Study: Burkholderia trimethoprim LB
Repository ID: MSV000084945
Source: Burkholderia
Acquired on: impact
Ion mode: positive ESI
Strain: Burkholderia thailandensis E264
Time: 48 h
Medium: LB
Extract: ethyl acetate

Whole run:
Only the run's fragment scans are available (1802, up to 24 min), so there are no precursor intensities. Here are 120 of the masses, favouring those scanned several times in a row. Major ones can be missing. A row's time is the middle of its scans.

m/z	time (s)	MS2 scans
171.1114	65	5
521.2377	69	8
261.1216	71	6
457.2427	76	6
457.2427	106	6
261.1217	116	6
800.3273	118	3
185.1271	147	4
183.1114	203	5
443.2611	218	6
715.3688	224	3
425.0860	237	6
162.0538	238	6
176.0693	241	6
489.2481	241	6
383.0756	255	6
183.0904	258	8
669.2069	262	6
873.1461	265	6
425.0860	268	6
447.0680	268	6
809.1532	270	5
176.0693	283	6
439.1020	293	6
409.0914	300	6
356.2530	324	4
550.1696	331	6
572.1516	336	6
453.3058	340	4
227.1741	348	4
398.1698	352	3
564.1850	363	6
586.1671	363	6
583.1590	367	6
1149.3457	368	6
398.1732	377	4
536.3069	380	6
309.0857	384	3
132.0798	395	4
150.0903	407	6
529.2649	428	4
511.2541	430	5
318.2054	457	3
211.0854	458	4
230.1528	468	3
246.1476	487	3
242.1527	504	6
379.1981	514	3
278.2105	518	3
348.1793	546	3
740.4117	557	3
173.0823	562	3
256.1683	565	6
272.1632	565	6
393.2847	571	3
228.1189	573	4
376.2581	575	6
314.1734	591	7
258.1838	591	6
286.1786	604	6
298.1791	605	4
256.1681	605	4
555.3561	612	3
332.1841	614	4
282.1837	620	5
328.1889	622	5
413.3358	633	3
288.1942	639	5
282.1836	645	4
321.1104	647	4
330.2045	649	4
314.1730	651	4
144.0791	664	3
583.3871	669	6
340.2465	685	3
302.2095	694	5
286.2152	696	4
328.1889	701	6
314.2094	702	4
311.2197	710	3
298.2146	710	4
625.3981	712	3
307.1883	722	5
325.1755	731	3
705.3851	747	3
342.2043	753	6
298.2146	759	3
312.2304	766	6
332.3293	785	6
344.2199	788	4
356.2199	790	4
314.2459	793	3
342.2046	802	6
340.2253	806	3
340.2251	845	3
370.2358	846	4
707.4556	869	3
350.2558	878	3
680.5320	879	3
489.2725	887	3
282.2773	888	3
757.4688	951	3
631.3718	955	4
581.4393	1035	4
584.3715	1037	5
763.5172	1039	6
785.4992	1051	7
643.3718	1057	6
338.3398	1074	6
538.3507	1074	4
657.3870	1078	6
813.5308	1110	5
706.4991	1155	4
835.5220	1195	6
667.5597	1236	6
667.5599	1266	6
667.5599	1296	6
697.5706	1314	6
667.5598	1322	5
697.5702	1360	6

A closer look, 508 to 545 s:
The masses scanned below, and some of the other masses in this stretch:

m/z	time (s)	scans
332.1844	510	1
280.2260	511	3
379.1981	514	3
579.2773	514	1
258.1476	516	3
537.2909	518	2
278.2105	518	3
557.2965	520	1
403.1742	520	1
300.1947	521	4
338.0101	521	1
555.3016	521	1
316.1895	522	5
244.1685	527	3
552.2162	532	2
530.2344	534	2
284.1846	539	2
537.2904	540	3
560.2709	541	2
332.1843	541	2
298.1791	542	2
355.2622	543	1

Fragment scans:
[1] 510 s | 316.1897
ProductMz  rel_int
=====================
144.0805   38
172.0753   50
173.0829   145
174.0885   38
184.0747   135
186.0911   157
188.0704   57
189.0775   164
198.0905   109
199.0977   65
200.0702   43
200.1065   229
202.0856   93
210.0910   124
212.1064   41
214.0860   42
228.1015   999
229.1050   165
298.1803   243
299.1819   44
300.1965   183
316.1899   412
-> Ion formula C19H26NO3+; adduct and structure open.
Peak assignments:
- m/z 172.0753 C11H10NO+
- m/z 173.0829 C11H11NO+•
- m/z 184.0747 C12H10NO+
- m/z 186.0911 C12H12NO+
- m/z 188.0704 C11H10NO2+
- m/z 189.0775 C11H11NO2+•
- m/z 198.0905 C13H12NO+
- m/z 200.0702 C12H10NO2+
- m/z 200.1065 C13H14NO+
- m/z 202.0856 C12H12NO2+
- m/z 212.1064 C14H14NO+
- m/z 214.0860 C13H12NO2+
- m/z 228.1015 C14H14NO2+ loss of C5H12O
- m/z 316.1899 C19H26NO3+ (precursor)

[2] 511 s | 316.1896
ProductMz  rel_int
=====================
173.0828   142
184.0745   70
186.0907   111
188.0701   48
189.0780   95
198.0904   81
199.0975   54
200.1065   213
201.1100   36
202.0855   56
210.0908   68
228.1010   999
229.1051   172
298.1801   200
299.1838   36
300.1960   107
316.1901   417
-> Likely formula C19H25NO3 ([M+H]+, ion C19H26NO3+).
Peak assignments:
- m/z 173.0828 C11H11NO+•
- m/z 186.0907 C12H12NO+
- m/z 188.0701 C11H10NO2+
- m/z 198.0904 C13H12NO+
- m/z 200.1065 C13H14NO+
- m/z 202.0855 C12H12NO2+
- m/z 228.1010 C14H14NO2+ loss of C5H12O
- m/z 316.1901 C19H26NO3+ (precursor)

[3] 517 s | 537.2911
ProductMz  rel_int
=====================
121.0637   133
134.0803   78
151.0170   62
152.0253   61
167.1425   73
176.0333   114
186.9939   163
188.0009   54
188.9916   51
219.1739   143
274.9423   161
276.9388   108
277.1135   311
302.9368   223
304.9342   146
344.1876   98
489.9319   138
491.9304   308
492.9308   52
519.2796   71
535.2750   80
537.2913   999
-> Losses from the precursor: H2O to 519.2796. Fragments with one fitting formula: 167.1425 C11H19O+, 134.0803 C5H12NO3+.

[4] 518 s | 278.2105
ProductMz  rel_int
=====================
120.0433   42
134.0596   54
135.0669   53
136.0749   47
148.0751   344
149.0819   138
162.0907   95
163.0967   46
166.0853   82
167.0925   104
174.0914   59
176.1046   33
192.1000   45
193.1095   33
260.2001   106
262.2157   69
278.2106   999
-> Ion formula C17H28NO2+; adduct and structure open.
Peak assignments:
- m/z 120.0433 C7H6NO+
- m/z 134.0596 C8H8NO+
- m/z 135.0669 C8H9NO+•
- m/z 136.0749 C8H10NO+
- m/z 148.0751 C9H10NO+
- m/z 149.0819 C9H11NO+•
- m/z 162.0907 C10H12NO+
- m/z 166.0853 C9H12NO2+
- m/z 167.0925 C9H13NO2+•
- m/z 192.1000 C11H14NO2+ loss of C6H14
- m/z 260.2001 C17H26NO+ loss of H2O
- m/z 278.2106 C17H28NO2+ (precursor)

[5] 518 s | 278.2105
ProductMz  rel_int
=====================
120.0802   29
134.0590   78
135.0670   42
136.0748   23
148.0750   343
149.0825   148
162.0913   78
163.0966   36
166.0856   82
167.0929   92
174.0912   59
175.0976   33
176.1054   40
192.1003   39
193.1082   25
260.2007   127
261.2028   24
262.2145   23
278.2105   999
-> Ion formula C17H28NO2+; adduct and structure open.
Peak assignments:
- m/z 120.0802 C8H10N+
- m/z 134.0590 C8H8NO+
- m/z 135.0670 C8H9NO+•
- m/z 136.0748 C8H10NO+
- m/z 148.0750 C9H10NO+
- m/z 149.0825 C9H11NO+•
- m/z 162.0913 C10H12NO+
- m/z 166.0856 C9H12NO2+
- m/z 167.0929 C9H13NO2+•
- m/z 176.1054 C11H14NO+
- m/z 192.1003 C11H14NO2+ loss of C6H14
- m/z 278.2105 C17H28NO2+ (precursor)

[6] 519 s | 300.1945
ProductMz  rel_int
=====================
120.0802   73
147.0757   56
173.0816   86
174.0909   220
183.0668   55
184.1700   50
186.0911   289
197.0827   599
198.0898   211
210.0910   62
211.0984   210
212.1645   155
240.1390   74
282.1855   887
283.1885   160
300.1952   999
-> Likely formula C19H25NO2 ([M+H]+, ion C19H26NO2+). Class: Quinolines and derivatives.
Ranked candidates for C19H25NO2 [M+H]+:
- 2-[(E)-1-hydroxynon-2-enyl]-3-methyl-1H-quinolin-4-one, CCCCCCC=CC(O)c1[nH]c2ccccc2c(=O)c1C 0.28
- other 0.72
Peak assignments:
- m/z 120.0802 C8H10N+
- m/z 174.0909 C11H12NO+
- m/z 186.0911 C12H12NO+
- m/z 197.0827 C13H11NO+•
- m/z 198.0898 C13H12NO+
- m/z 211.0984 C14H13NO+•
- m/z 300.1952 C19H26NO2+ (precursor)

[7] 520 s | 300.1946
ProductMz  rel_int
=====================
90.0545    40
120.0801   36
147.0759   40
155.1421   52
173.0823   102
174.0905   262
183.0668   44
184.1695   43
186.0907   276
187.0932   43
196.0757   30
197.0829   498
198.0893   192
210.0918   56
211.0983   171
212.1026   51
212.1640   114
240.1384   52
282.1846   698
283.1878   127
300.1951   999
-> Likely formula C19H25NO2 ([M+H]+, ion C19H26NO2+). Class: Quinolines and derivatives.
Ranked candidates for C19H25NO2 [M+H]+:
- 2-[(E)-1-hydroxynon-2-enyl]-3-methyl-1H-quinolin-4-one, CCCCCCC=CC(O)c1[nH]c2ccccc2c(=O)c1C 0.28
- other 0.72
Peak assignments:
- m/z 90.0545 C3H8NO2+
- m/z 120.0801 C8H10N+
- m/z 155.1421 C10H19O+
- m/z 173.0823 C11H11NO+•
- m/z 174.0905 C11H12NO+
- m/z 184.1695 C11H22NO+
- m/z 186.0907 C12H12NO+
- m/z 197.0829 C13H11NO+•
- m/z 198.0893 C13H12NO+
- m/z 211.0983 C14H13NO+•
- m/z 212.1640 C12H22NO2+ loss of C7H4
- m/z 282.1846 C19H24NO+ loss of H2O
- m/z 300.1951 C19H26NO2+ (precursor)

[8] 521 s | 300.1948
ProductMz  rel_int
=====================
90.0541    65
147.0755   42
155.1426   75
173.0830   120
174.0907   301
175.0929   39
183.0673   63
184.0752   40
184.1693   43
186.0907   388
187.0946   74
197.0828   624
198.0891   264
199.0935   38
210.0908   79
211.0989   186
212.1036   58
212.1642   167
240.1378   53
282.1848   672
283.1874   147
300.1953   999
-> Likely formula C19H25NO2 ([M+H]+, ion C19H26NO2+). Class: Quinolines and derivatives.
Ranked candidates for C19H25NO2 [M+H]+:
- 2-[(E)-1-hydroxynon-2-enyl]-3-methyl-1H-quinolin-4-one, CCCCCCC=CC(O)c1[nH]c2ccccc2c(=O)c1C 0.28
- other 0.72
Peak assignments:
- m/z 90.0541 C3H8NO2+
- m/z 155.1426 C10H19O+
- m/z 173.0830 C11H11NO+•
- m/z 174.0907 C11H12NO+
- m/z 184.0752 C12H10NO+
- m/z 184.1693 C11H22NO+
- m/z 186.0907 C12H12NO+
- m/z 197.0828 C13H11NO+•
- m/z 211.0989 C14H13NO+•
- m/z 212.1642 C12H22NO2+ loss of C7H4
- m/z 240.1378 C16H18NO+ loss of C3H8O
- m/z 282.1848 C19H24NO+ loss of H2O
- m/z 300.1953 C19H26NO2+ (precursor)

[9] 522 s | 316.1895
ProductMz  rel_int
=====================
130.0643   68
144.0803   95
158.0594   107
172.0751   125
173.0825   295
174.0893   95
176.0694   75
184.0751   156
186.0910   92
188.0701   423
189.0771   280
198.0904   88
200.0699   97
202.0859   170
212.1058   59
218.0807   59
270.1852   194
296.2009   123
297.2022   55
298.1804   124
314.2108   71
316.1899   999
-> Ion C19H26NO3+; neutral C19H25NO3, RDBE 8; structure open.
Peak assignments:
- m/z 130.0643 C9H8N+
- m/z 144.0803 C10H10N+
- m/z 158.0594 C10H8NO+
- m/z 172.0751 C11H10NO+
- m/z 173.0825 C11H11NO+•
- m/z 176.0694 C10H10NO2+
- m/z 184.0751 C12H10NO+
- m/z 186.0910 C12H12NO+
- m/z 188.0701 C11H10NO2+
- m/z 189.0771 C11H11NO2+•
- m/z 198.0904 C13H12NO+
- m/z 200.0699 C12H10NO2+
- m/z 202.0859 C12H12NO2+
- m/z 212.1058 C14H14NO+
- m/z 218.0807 C12H12NO3+ loss of C7H14
- m/z 316.1899 C19H26NO3+ (precursor)

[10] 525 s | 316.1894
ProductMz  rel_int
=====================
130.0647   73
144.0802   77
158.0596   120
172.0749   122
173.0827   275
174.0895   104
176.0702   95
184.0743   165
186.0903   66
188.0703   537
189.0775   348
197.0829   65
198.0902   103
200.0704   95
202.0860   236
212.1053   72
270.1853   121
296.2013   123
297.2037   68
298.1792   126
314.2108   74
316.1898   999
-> Best formula C19H25NO3 as [M+H]+; not identified further.
Peak assignments:
- m/z 130.0647 C9H8N+
- m/z 144.0802 C10H10N+
- m/z 158.0596 C10H8NO+
- m/z 172.0749 C11H10NO+
- m/z 173.0827 C11H11NO+•
- m/z 174.0895 C11H12NO+
- m/z 176.0702 C10H10NO2+
- m/z 186.0903 C12H12NO+
- m/z 188.0703 C11H10NO2+
- m/z 189.0775 C11H11NO2+•
- m/z 197.0829 C13H11NO+•
- m/z 198.0902 C13H12NO+
- m/z 200.0704 C12H10NO2+
- m/z 202.0860 C12H12NO2+
- m/z 212.1053 C14H14NO+
- m/z 298.1792 C19H24NO2+ loss of H2O
- m/z 316.1898 C19H26NO3+ (precursor)

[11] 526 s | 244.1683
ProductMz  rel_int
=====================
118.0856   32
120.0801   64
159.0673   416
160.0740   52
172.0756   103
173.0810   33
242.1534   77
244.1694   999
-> [M+H]+ of C16H21NO: HHQ, CCCCCCCc1cc(=O)c2ccccc2[nH]1. Class: Quinolines and derivatives.
Ranked candidates for C16H21NO [M+H]+:
- HHQ, CCCCCCCc1cc(=O)c2ccccc2[nH]1 0.97
- other 0.03
Peak assignments:
- m/z 120.0801 C8H10N+
- m/z 159.0673 C10H9NO+•
- m/z 160.0740 C10H10NO+ from *Cc1cc(=O)c2ccccc2[nH]1
- m/z 172.0756 C11H10NO+ from *CCc1cc(=O)c2ccccc2[nH]1
- m/z 244.1694 C16H22NO+ (precursor)

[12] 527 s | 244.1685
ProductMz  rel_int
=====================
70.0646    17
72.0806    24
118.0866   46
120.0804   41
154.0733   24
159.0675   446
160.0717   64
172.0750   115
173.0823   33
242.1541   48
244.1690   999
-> [M+H]+ of C16H21NO: HHQ, CCCCCCCc1cc(=O)c2ccccc2[nH]1. Class: Quinolines and derivatives.
Ranked candidates for C16H21NO [M+H]+:
- HHQ, CCCCCCCc1cc(=O)c2ccccc2[nH]1 0.97
- other 0.03
Peak assignments:
- m/z 72.0806 C4H10N+
- m/z 120.0804 C8H10N+
- m/z 159.0675 C10H9NO+•
- m/z 172.0750 C11H10NO+ from *CCc1cc(=O)c2ccccc2[nH]1
- m/z 244.1690 C16H22NO+ (precursor)

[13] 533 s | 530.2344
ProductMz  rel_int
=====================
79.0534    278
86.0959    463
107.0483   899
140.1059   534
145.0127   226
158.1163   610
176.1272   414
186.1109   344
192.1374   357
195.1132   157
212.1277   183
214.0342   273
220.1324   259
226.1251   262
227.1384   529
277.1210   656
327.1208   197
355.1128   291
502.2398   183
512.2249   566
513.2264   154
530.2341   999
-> Candidate ion formulas, none certain: C26H37NNaO9+ 0.19. Losses from the precursor: H2O to 512.2249, CO to 502.2398. Fragments with one fitting formula: 145.0127 C5H5O5+, 107.0483 C7H7O+, 86.0959 C5H12N+, 79.0534 C6H7+. Possible markers: 86.0959 (leucine or isoleucine immonium).

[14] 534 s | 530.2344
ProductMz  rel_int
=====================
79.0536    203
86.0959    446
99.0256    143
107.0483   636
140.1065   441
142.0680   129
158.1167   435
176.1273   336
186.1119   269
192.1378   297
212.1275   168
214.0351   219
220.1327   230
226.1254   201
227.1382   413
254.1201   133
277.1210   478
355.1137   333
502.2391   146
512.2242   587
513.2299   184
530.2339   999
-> Losses from the precursor: H2O to 512.2242, CO to 502.2391. Fragments with one fitting formula: 158.1167 C8H16NO2+, 140.1065 C8H14NO+, 107.0483 C7H7O+, 86.0959 C5H12N+, 79.0536 C6H7+. Possible markers: 86.0959 (leucine or isoleucine immonium).

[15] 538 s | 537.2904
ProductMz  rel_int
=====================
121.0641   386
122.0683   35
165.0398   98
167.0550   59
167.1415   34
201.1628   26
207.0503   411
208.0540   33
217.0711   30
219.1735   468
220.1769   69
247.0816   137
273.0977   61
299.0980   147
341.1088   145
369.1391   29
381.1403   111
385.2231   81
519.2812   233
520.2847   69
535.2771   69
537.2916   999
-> Likely formula C26H40N4O8 ([M+H]+, ion C26H41N4O8+).
Peak assignments:
- m/z 121.0641 C8H9O+
- m/z 165.0398 C6H5N4O2+
- m/z 167.1415 C11H19O+
- m/z 201.1628 C15H21+
- m/z 207.0503 C8H7N4O3+
- m/z 217.0711 C10H9N4O2+
- m/z 219.1735 C15H23O+
- m/z 247.0816 C11H11N4O3+
- m/z 369.1391 C15H21N4O7+
- m/z 381.1403 C18H23NO8+•
- m/z 385.2231 C23H31NO4+•
- m/z 537.2916 C26H41N4O8+ (precursor)

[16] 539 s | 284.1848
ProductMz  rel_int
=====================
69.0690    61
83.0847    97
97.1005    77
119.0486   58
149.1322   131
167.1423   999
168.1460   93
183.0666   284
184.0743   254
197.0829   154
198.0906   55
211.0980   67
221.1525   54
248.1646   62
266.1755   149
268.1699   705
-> Losses from the precursor: H2O to 266.1755. Fragments with one fitting formula: 167.1423 C11H19O+, 149.1322 C11H17+, 97.1005 C7H13+, 83.0847 C6H11+, 69.0690 C5H9+.

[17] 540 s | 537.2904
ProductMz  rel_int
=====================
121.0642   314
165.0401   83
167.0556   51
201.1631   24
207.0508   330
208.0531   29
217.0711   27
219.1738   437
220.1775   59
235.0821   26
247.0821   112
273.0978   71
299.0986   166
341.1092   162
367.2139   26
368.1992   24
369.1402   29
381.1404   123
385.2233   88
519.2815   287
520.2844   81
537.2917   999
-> Likely formula C26H40N4O8 ([M+H]+, ion C26H41N4O8+).
Peak assignments:
- m/z 121.0642 C8H9O+
- m/z 165.0401 C6H5N4O2+
- m/z 167.0556 C6H7N4O2+
- m/z 201.1631 C15H21+
- m/z 207.0508 C8H7N4O3+
- m/z 217.0711 C10H9N4O2+
- m/z 219.1738 C15H23O+
- m/z 235.0821 C10H11N4O3+
- m/z 247.0821 C11H11N4O3+
- m/z 299.0986 C13H17NO7+•
- m/z 341.1092 C15H19NO8+•
- m/z 368.1992 C14H30N3O8+
- m/z 381.1404 C18H23NO8+•
- m/z 385.2233 C23H31NO4+•
- m/z 537.2917 C26H41N4O8+ (precursor)

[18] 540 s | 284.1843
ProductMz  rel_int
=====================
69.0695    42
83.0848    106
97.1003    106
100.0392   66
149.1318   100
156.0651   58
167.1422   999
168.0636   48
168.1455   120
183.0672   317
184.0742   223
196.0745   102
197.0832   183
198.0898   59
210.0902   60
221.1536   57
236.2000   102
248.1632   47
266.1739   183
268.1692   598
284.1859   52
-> Ion formula C15H26NO4+; adduct and structure open.

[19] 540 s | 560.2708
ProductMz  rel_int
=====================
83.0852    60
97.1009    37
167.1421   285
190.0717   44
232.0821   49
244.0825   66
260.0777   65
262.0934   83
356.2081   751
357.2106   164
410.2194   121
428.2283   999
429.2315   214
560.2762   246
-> Losses from the precursor: C5H8O4 to 428.2283. Fragments with one fitting formula: 167.1421 C11H19O+, 83.0852 C6H11+.

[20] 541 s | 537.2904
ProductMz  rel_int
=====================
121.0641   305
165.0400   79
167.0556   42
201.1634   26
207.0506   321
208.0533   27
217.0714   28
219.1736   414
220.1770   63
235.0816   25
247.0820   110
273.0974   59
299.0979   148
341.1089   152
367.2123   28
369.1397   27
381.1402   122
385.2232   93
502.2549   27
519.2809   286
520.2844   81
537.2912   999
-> Likely formula C26H40N4O8 ([M+H]+, ion C26H41N4O8+).
Peak assignments:
- m/z 121.0641 C8H9O+
- m/z 165.0400 C6H5N4O2+
- m/z 167.0556 C6H7N4O2+
- m/z 201.1634 C15H21+
- m/z 207.0506 C8H7N4O3+
- m/z 217.0714 C10H9N4O2+
- m/z 219.1736 C15H23O+
- m/z 235.0816 C10H11N4O3+
- m/z 247.0820 C11H11N4O3+
- m/z 273.0974 C13H13N4O3+
- m/z 299.0979 C11H15N4O6+
- m/z 381.1402 C18H23NO8+•
- m/z 385.2232 C23H31NO4+•
- m/z 537.2912 C26H41N4O8+ (precursor)

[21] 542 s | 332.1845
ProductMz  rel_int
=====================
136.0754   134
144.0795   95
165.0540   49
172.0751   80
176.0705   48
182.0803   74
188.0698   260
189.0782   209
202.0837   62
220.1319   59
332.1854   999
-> Ion formula C19H26NO4+; adduct and structure open.
Peak assignments:
- m/z 136.0754 C8H10NO+
- m/z 144.0795 C10H10N+
- m/z 165.0540 C9H9O3+
- m/z 172.0751 C11H10NO+
- m/z 176.0705 C10H10NO2+
- m/z 182.0803 C9H12NO3+
- m/z 188.0698 C11H10NO2+
- m/z 189.0782 C11H11NO2+•
- m/z 220.1319 C13H18NO2+
- m/z 332.1854 C19H26NO4+ (precursor)

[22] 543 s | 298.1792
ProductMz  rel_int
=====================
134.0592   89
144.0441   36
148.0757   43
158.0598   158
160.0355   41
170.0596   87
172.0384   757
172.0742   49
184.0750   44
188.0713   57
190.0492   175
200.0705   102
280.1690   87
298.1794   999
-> Tentative composition C19H24NO2+.
Peak assignments:
- m/z 134.0592 C8H8NO+
- m/z 144.0441 C9H6NO+
- m/z 148.0757 C9H10NO+
- m/z 158.0598 C10H8NO+
- m/z 170.0596 C11H8NO+
- m/z 172.0384 C10H6NO2+
- m/z 172.0742 C11H10NO+
- m/z 184.0750 C12H10NO+
- m/z 280.1690 C19H22NO+ loss of H2O
- m/z 298.1794 C19H24NO2+ (precursor)

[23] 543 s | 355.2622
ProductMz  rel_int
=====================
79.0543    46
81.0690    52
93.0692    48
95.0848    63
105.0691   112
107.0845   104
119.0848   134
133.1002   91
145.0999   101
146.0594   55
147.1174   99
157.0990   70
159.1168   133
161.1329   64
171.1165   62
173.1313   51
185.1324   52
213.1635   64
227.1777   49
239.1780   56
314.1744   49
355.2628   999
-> Ion formula C24H35O2+; adduct and structure open. Class: Steroids and steroid derivatives.
Ranked candidates for C24H38O4 [M+H-2H2O]+:
- Apocholic acid, CC(CCC(=O)O)C1CCC2=C3CCC4CC(O)CCC4(C)C3CC(O)C21C 0.11
- 7alpha,12alpha-Dihydroxy-5beta-chol-3-en-24-oic Acid, CC(CCC(=O)O)C1CCC2C3C(O)CC4C=CCCC4(C)C3CC(O)C12C 0.06
- CC(CCC(=O)O)=C1CCC2C3C(O)CC4CC(O)CCC4(C)C3CCC12C 0.04
- other 0.79
Peak assignments:
- m/z 79.0543 C6H7+
- m/z 81.0690 C6H9+
- m/z 93.0692 C7H9+
- m/z 95.0848 C7H11+
- m/z 105.0691 C8H9+
- m/z 107.0845 C8H11+
- m/z 119.0848 C9H11+
- m/z 133.1002 C10H13+
- m/z 145.0999 C11H13+
- m/z 159.1168 C12H15+
- m/z 171.1165 C13H15+
- m/z 173.1313 C13H17+
- m/z 185.1324 C14H17+
- m/z 213.1635 C16H21+
- m/z 227.1777 C17H23+
- m/z 239.1780 C18H23+
- m/z 355.2628 C24H35O2+ (precursor)

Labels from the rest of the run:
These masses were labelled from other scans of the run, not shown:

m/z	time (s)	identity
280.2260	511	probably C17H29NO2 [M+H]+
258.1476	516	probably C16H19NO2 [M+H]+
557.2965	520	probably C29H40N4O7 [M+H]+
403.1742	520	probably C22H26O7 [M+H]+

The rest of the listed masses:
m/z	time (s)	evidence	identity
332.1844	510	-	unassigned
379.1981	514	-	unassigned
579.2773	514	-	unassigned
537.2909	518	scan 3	unassigned
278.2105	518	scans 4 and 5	C17H28NO2+
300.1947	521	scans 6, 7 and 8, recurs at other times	probably C19H25NO2 [M+H]+ (perhaps background, or a peak's tail)
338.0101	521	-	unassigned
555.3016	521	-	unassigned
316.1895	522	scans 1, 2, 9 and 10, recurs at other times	probably C19H25NO3 [M+H]+ (perhaps background, or a peak's tail)
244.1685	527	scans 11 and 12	HHQ, C16H21NO [M+H]+
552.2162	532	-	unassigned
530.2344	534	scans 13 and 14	unassigned
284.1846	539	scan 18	probably C15H26NO4+
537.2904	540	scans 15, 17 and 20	probably C26H40N4O8 [M+H]+
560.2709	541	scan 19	unassigned
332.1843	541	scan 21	C19H26NO4+
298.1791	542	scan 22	tentatively C19H24NO2+
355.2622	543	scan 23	C24H35O2+